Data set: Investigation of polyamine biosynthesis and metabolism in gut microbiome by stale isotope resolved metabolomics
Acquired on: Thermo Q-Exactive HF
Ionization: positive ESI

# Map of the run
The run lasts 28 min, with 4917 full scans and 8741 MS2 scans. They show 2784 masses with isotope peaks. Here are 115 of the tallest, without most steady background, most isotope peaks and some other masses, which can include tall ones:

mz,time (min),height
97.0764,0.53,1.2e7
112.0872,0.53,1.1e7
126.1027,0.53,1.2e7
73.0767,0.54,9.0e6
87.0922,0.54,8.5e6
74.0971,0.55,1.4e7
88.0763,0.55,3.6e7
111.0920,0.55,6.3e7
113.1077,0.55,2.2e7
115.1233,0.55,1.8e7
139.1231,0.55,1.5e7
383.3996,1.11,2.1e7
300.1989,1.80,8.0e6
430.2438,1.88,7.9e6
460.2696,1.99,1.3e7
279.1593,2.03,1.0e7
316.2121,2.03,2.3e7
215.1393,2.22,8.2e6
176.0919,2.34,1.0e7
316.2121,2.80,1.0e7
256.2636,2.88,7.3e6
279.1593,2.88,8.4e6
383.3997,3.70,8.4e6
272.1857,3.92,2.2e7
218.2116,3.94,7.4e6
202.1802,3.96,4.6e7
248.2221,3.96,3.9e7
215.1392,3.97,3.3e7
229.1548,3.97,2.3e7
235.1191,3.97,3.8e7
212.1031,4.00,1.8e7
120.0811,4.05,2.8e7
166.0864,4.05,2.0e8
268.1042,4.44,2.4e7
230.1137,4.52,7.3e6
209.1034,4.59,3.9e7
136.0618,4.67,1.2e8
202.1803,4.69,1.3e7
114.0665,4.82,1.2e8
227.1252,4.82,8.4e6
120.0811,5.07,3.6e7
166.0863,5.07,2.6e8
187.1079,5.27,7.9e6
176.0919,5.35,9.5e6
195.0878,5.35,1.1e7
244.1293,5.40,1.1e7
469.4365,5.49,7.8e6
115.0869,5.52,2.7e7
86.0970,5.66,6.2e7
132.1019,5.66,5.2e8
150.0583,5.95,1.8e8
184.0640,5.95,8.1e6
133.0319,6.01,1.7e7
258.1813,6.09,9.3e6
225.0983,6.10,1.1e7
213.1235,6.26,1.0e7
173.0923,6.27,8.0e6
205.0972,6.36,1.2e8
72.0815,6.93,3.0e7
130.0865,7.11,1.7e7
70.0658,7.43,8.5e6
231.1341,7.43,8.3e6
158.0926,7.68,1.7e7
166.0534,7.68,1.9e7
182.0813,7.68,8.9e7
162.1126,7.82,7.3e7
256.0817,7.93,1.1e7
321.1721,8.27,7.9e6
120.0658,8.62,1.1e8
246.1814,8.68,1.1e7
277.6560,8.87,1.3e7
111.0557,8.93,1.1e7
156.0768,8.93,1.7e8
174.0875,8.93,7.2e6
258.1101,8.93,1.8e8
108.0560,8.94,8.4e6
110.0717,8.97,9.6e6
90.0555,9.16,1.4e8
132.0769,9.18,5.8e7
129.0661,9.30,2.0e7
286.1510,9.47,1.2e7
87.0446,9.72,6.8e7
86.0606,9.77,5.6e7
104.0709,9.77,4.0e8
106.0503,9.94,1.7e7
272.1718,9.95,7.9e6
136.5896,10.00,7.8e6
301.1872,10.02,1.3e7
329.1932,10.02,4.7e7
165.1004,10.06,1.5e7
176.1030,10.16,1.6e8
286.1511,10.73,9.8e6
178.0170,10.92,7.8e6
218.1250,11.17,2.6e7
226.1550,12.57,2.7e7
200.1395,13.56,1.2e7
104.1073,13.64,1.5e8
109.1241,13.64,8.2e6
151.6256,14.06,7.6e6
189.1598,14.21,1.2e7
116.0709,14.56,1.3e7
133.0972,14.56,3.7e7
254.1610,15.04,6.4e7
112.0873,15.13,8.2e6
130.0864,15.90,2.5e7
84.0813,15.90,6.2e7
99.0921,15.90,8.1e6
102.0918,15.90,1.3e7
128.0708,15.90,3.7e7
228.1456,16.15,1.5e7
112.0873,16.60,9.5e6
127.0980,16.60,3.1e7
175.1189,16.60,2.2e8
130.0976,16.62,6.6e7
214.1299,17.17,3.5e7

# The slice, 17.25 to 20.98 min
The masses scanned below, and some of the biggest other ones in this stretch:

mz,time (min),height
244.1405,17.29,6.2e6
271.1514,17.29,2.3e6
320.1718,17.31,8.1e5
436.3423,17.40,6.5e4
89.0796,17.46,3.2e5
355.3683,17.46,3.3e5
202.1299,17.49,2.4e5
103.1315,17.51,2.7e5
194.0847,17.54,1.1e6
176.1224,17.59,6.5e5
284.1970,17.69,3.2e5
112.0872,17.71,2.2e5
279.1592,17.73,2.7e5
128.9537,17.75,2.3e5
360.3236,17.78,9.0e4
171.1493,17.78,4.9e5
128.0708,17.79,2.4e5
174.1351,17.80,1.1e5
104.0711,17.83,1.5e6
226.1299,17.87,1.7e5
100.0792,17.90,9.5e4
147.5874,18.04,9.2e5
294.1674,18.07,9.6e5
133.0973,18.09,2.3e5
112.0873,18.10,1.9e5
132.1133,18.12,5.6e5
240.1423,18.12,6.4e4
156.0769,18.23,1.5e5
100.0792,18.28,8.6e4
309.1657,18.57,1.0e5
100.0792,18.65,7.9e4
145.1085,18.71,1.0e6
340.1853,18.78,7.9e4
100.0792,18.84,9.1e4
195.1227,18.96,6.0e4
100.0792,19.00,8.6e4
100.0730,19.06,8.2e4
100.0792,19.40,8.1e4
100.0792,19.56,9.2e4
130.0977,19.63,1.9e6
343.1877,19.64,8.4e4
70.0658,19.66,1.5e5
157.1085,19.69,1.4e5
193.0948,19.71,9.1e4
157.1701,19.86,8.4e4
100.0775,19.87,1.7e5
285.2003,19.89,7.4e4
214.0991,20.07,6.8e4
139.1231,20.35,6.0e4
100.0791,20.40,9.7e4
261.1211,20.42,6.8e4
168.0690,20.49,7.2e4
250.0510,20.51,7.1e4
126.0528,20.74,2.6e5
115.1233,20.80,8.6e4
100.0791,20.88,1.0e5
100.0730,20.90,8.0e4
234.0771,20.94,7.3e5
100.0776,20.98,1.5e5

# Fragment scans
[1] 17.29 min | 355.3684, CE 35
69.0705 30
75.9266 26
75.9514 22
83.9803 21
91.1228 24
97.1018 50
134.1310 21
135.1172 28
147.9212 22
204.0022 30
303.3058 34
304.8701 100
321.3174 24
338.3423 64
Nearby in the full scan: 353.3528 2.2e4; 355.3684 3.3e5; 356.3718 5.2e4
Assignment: Ion formula C22H47N2O+; adduct and structure open. A better scan would help confirm this. Much of the strong signal is not assigned to this ion.

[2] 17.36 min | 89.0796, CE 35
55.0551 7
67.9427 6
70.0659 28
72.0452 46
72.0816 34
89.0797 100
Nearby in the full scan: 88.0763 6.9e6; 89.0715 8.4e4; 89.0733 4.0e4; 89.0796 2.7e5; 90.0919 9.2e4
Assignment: No confident match or formula.

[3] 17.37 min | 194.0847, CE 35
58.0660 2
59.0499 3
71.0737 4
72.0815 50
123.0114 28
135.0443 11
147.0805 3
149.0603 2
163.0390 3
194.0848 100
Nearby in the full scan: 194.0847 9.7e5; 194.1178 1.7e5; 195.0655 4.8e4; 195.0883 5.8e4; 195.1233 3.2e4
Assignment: Tentatively 3-[2-hydroxypropyl(methyl)amino]propane-1-sulfonic acid, CC(O)CN(C)CCCS(=O)(=O)O or a related isomer (C7H17NO4S, [M+H-H2O]+). Confidence 0.50.
Structure candidates for C7H17NO4S [M+H-H2O]+, most likely first:
- 3-[2-hydroxypropyl(methyl)amino]propane-1-sulfonic acid, CC(O)CN(C)CCCS(=O)(=O)O (0.27)
- C[N+](C)(CCO)CCCS(=O)(=O)[O-] (0.03)
- none of these (0.70)
Fragment ions:
- 194.0848 precursor
- 123.0114 C3H7O3S+ (C4H9N lost)
- 72.0815 C4H10N+
- 59.0499 C3H7O+
- 58.0660 C3H8N+

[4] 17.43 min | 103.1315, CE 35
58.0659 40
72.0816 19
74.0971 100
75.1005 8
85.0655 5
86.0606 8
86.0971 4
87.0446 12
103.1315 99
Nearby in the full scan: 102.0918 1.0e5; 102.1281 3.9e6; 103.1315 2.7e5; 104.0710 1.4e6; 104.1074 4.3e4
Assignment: [M+H]+ of C6H15N; best candidate, uncertain: Triethylamine, CCN(CC)CC. Confidence 0.63. Class: Organonitrogen compounds. What was isolated is the M+1 isotope of that ion.

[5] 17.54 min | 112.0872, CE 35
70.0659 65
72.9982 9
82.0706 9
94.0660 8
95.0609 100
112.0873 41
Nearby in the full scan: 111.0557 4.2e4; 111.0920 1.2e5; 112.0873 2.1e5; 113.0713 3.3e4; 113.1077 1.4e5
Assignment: C5H10N3+; most likely C5H9N3 as [M+H]+. No structure assigned. Confidence 0.71.
Structure candidates for C5H9N3 [M+H]+, most likely first:
- Betazole, NCCc1ccn[nH]1 (0.36)
- none of these (0.64)
Fragment ions:
- 112.0873 precursor
- 95.0609 C5H7N2+ (NH3 lost)
- 70.0659 C4H8N+ (CH2N2 lost)

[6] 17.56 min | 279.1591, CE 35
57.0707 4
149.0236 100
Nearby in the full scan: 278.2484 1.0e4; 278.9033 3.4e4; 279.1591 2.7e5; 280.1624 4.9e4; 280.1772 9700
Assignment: C16H23O4+; most likely C16H22O4 as [M+H]+. No structure assigned. Confidence 0.99. Class: Benzene and substituted derivatives.
Fragment ions:
- 149.0236 C8H5O3+

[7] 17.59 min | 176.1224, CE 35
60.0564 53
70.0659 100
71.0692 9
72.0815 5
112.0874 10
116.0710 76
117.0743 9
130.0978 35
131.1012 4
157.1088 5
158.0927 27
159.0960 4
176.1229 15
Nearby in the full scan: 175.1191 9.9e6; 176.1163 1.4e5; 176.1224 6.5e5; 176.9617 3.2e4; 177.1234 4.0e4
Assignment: [M+H]+ of C6H14N4O2; best candidate, uncertain: Arginine, NC(N)=NCCCC(N)C(=O)O. Confidence 0.65. Class: Carboxylic acids and derivatives. What was isolated is the M+1 isotope of that ion.

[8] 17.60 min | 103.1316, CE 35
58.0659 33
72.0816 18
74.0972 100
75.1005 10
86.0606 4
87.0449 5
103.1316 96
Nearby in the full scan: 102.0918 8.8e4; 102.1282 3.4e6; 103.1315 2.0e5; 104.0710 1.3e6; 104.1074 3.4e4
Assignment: [M+H]+ of C6H15N; best candidate, uncertain: Triethylamine, CCN(CC)CC. Confidence 0.62. Class: Organonitrogen compounds. What was isolated is the M+1 isotope of that ion.

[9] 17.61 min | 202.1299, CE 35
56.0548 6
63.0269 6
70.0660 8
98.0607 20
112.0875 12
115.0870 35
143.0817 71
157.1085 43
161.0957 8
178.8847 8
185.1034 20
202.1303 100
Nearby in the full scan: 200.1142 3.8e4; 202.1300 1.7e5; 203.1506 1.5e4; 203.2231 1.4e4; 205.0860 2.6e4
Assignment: C7H16N5O2+; most likely C7H15N5O2 as [M+H]+. No structure assigned. Confidence 0.98. Class: Carboxylic acids and derivatives.
Structure candidates for C7H15N5O2 [M+H]+, most likely first:
- 5-(diaminomethylideneamino)-2-formamidopentanamide, NC(=O)C(CCCN=C(N)N)NC=O (in silico) (0.06)
- NC(N)=NCCCC(N)C(=O)NC=O (in silico) (0.05)
- 3-amino-6-(diaminomethylideneamino)-2-oxohexanamide, NC(=O)C(=O)C(N)CCCN=C(N)N (0.04)
- none of these (0.85)
Fragment ions:
- 202.1303 precursor
- 185.1034 C7H13N4O2+ (NH3 lost)
- 157.1085 C6H13N4O+ (CH3NO lost)
- 143.0817 C6H11N2O2+ (CH5N3 lost)
- 115.0870 C5H11N2O+ (C2H5N3O lost)
- 112.0875 C5H10N3+ (C2H6N2O2 lost)
- 98.0607 C5H8NO+
- 70.0660 C4H8N+

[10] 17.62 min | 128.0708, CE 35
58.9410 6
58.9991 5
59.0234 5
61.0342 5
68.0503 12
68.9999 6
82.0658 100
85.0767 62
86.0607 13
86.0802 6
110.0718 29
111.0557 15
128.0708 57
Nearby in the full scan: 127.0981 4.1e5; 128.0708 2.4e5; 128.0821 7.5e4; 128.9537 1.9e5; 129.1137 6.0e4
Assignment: C6H10NO2+; most likely C6H9NO2 as [M+H]+. No structure assigned. Confidence 0.87.
Structure candidates for C6H9NO2 [M+H]+, most likely first:
- 2,3,4,5-tetrahydropyridine-2-carboxylic acid, O=C(O)C1CCCC=N1 (0.36)
- 4-Methylene-proline, C=C1CNC(C(=O)O)C1 (0.11)
- none of these (0.53)
Fragment ions:
- 128.0708 precursor
- 86.0607 C4H8NO+ (C2H2O lost)
- 82.0658 C5H8N+ (CH2O2 lost)
- 68.0503 C4H6N+ (C2H4O2 lost)

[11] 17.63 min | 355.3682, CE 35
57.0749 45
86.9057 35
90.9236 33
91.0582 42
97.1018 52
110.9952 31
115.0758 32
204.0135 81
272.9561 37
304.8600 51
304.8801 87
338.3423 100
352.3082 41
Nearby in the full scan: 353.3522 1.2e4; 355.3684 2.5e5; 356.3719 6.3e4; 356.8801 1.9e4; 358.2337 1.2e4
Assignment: Ion formula probably C22H47N2O+. Much of the strong signal is not assigned to this ion.

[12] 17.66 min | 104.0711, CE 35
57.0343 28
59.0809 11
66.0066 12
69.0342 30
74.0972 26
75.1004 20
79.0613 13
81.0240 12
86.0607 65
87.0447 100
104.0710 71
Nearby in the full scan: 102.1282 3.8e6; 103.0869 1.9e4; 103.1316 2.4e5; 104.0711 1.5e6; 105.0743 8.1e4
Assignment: C4H10NO2+; most likely C4H9NO2 as [M+H]+. No structure assigned. Confidence 0.90.
Structure candidates for C4H9NO2 [M+H]+, most likely first:
- gamma-Aminobutyric acid, NCCCC(=O)O (0.35)
- none of these (0.65)
Fragment ions:
- 104.0710 precursor
- 87.0447 C4H7O2+ (NH3 lost)
- 86.0607 C4H8NO+ (H2O lost)
- 69.0342 C4H5O+ (H2O + NH3 lost)
- 57.0343 C3H5O+ (CH5NO lost)

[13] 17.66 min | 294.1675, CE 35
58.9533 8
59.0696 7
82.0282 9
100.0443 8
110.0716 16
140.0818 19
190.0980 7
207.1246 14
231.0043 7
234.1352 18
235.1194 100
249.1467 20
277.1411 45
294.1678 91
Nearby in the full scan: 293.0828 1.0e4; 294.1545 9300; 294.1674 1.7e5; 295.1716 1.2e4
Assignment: C12H20N7O2+; most likely C12H19N7O2 as [M+H]+. No structure assigned. Confidence 0.78.
Structure candidates for C12H19N7O2 [M+H]+, most likely first:
- N=C(N)NCCCC1NC(=O)C(Cc2cnc[nH]2)NC1=O (in silico) (0.20)
- none of these (0.80)
Fragment ions:
- 294.1678 precursor
- 277.1411 C12H17N6O2+ (NH3 lost)
- 249.1467 C11H17N6O+ (CH3NO lost)
- 235.1194 C11H15N4O2+ (CH5N3 lost)
- 234.1352 C11H16N5O+ (CH4N2O lost)
- 207.1246 C10H15N4O+ (C2H5N3O lost)
- 190.0980 C10H12N3O+
- 140.0818 C6H10N3O+
- 110.0716 C5H8N3+
- 82.0282 C4H4NO+

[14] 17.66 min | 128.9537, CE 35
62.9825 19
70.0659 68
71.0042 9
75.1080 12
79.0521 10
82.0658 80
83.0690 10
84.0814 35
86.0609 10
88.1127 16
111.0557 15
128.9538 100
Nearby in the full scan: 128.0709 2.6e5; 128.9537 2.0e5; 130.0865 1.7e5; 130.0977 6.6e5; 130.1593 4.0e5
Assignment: No annotation.

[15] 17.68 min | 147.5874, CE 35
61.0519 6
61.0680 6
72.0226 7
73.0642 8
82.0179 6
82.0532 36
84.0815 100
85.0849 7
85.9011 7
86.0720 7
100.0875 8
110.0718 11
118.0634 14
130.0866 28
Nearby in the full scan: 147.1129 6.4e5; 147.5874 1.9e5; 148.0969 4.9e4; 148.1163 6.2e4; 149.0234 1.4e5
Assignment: No confident match or formula. The spectrum may be mixed.

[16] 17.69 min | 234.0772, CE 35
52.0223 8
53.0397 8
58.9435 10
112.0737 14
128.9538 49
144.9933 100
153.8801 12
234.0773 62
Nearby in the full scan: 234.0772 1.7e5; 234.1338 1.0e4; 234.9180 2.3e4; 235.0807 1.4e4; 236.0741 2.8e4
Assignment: Ion formula probably C7H17NNaO4S+. Confidence 0.68. Class: Organic sulfonic acids and derivatives.
Structure candidates for C7H17NO4S [M+Na]+, most likely first:
- C[N+](C)(CCO)CCCS(=O)(=O)[O-] (0.49)
- none of these (0.51)
Fragment ions:
- 234.0773 precursor
- 144.9933 C3H6NaO3S+ (C4H11NO lost)
- 112.0737 C4H11NNaO+
- 53.0397 C4H5+

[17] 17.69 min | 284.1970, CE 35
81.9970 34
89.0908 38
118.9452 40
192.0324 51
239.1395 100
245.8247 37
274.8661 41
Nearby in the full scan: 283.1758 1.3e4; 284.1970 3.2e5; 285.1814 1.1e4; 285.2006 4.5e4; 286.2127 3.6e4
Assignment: Ion formula probably C14H26N3O3+. A better scan would help confirm this. Much of the strong signal is not assigned to this ion.

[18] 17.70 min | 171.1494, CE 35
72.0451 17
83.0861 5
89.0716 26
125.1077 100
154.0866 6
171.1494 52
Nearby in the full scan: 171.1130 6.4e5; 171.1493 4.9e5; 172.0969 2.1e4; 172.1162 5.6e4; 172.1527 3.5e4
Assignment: C9H19N2O+; most likely C9H18N2O as [M+H]+. No structure assigned. Confidence 0.81. The spectrum may be mixed.
Fragment ions:
- 171.1494 precursor
- 125.1077 C7H13N2+ (C2H6O lost)
- 89.0716 C3H9N2O+ (C6H10 lost)
- 83.0861 C6H11+ (C3H8N2O lost)
- 72.0451 C3H6NO+ (C6H13N lost)

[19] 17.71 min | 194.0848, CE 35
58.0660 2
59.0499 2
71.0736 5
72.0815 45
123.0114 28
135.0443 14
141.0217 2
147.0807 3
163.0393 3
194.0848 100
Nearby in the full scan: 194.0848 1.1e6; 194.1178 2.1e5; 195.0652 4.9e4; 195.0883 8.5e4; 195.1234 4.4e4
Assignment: Ion formula probably C7H16NO3S+. Confidence 0.77.
Fragment ions:
- 194.0848 precursor
- 123.0114 C3H7O3S+ (C4H9N lost)
- 72.0815 C4H10N+
- 58.0660 C3H8N+

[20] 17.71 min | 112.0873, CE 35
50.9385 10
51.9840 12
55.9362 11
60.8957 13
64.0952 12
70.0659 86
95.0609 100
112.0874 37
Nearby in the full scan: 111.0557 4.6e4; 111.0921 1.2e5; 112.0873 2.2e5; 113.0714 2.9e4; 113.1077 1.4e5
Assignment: [M+H]+ of C5H9N3; best candidate, uncertain: Betazole, NCCc1ccn[nH]1. Confidence 0.53.
Structure candidates for C5H9N3 [M+H]+, most likely first:
- Betazole, NCCc1ccn[nH]1 (0.53)
- none of these (0.47)
Fragment ions:
- 112.0874 precursor
- 95.0609 C5H7N2+ (NH3 lost)
- 70.0659 C4H8N+ (CH2N2 lost)

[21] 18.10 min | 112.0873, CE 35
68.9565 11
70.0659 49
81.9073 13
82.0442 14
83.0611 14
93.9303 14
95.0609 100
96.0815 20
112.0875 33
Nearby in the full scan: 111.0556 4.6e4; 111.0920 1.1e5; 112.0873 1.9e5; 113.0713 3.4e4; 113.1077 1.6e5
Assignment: C5H10N3+; most likely C5H9N3 as [M+H]+. No structure assigned. Confidence 0.96.
Structure candidates for C5H9N3 [M+H]+, most likely first:
- Histamine, NCCc1c[nH]cn1 (0.41)
- none of these (0.59)
Fragment ions:
- 112.0875 precursor
- 95.0609 C5H7N2+ (NH3 lost)
- 83.0611 C4H7N2+ (CH3N lost)
- 70.0659 C4H8N+ (CH2N2 lost)

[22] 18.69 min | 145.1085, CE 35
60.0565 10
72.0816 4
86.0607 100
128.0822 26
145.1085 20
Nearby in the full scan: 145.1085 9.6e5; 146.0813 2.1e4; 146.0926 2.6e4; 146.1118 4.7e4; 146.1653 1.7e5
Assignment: C5H13N4O+; most likely C5H12N4O as [M+H]+. No structure assigned. Confidence 0.99.
Structure candidates for C5H12N4O [M+H]+, most likely first:
- 4-guanidinobutanamide, NC(=O)CCCN=C(N)N (0.46)
- none of these (0.54)
Fragment ions:
- 145.1085 precursor
- 128.0822 C5H10N3O+ (NH3 lost)
- 86.0607 C4H8NO+ (CH5N3 lost)

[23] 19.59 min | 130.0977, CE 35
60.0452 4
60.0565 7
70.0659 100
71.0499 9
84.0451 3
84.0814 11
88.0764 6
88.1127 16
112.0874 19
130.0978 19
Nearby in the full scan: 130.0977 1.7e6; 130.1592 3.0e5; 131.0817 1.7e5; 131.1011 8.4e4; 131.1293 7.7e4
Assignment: Ion formula C5H12N3O+; adduct and structure open. Possibly formed in the source. Confidence 1.00.
Fragment ions:
- 130.0978 precursor
- 112.0874 C5H10N3+ (H2O lost)
- 88.0764 C4H10NO+ (CH2N2 lost)
- 71.0499 C4H7O+ (CH5N3 lost)
- 70.0659 C4H8N+ (CH4N2O lost)

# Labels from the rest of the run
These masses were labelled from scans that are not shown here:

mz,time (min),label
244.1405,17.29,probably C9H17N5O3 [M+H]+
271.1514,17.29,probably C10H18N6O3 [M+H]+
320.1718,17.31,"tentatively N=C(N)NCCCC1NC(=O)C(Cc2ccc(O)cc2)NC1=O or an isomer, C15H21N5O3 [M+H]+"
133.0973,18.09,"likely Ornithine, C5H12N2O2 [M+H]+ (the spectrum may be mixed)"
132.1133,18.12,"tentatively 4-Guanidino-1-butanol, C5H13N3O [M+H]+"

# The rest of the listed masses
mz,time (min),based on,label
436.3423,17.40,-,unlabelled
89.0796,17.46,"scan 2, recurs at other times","unlabelled (perhaps background, or a peak's tail)"
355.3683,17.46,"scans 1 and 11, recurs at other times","probably C22H47N2O+ (the spectrum may be mixed) (perhaps background, or a peak's tail)"
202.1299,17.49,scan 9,probably C7H15N5O2 [M+H]+
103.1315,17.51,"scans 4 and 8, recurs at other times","perhaps an isotope peak of C6H16N+ (perhaps background, or a peak's tail)"
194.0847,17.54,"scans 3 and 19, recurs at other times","tentatively 3-[2-hydroxypropyl(methyl)amino]propane-1-sulfonic acid or an isomer, C7H17NO4S [M+H-H2O]+, usually a lab contaminant (perhaps background, or a peak's tail)"
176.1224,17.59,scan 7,perhaps an isotope peak of C6H15N4O2+
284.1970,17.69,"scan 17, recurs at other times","tentatively C14H26N3O3+ (the spectrum may be mixed) (perhaps background, or a peak's tail)"
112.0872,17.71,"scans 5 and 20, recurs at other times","tentatively Betazole, C5H9N3 [M+H]+ (perhaps background, or a peak's tail)"
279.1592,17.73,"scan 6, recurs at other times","probably C16H22O4 [M+H]+ (perhaps background, or a peak's tail)"
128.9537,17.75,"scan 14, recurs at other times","unlabelled (perhaps background, or a peak's tail)"
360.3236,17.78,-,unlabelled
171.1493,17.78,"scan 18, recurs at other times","probably C9H18N2O [M+H]+ (the spectrum may be mixed) (perhaps background, or a peak's tail)"
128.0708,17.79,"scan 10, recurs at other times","probably C6H9NO2 [M+H]+ (perhaps background, or a peak's tail)"
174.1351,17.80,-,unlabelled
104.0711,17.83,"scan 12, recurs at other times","probably C4H9NO2 [M+H]+ (perhaps background, or a peak's tail)"
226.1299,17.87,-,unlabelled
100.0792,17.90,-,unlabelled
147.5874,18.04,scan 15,unlabelled
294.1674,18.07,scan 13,probably C12H19N7O2 [M+H]+
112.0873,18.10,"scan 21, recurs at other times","probably C5H9N3 [M+H]+ (perhaps background, or a peak's tail)"
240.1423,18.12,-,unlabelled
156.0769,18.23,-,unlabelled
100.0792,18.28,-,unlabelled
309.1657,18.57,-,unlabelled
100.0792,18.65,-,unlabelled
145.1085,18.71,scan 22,probably C5H12N4O [M+H]+
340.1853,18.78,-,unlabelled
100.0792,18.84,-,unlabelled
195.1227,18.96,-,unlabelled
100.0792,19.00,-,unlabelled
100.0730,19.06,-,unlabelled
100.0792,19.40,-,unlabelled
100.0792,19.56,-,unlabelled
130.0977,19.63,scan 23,C5H12N3O+
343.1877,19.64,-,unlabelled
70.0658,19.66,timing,probably an in-source fragment of the molecule that gives 130.0977 (C5H12N3O+)
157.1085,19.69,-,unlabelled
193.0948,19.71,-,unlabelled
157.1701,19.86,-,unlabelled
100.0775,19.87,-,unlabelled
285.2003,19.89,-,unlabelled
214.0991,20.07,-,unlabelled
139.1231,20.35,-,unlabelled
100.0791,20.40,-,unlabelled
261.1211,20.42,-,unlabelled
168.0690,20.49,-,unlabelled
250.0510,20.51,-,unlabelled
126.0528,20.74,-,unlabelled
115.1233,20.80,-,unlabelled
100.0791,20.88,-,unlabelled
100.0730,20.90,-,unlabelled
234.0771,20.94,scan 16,tentatively C7H17NNaO4S+
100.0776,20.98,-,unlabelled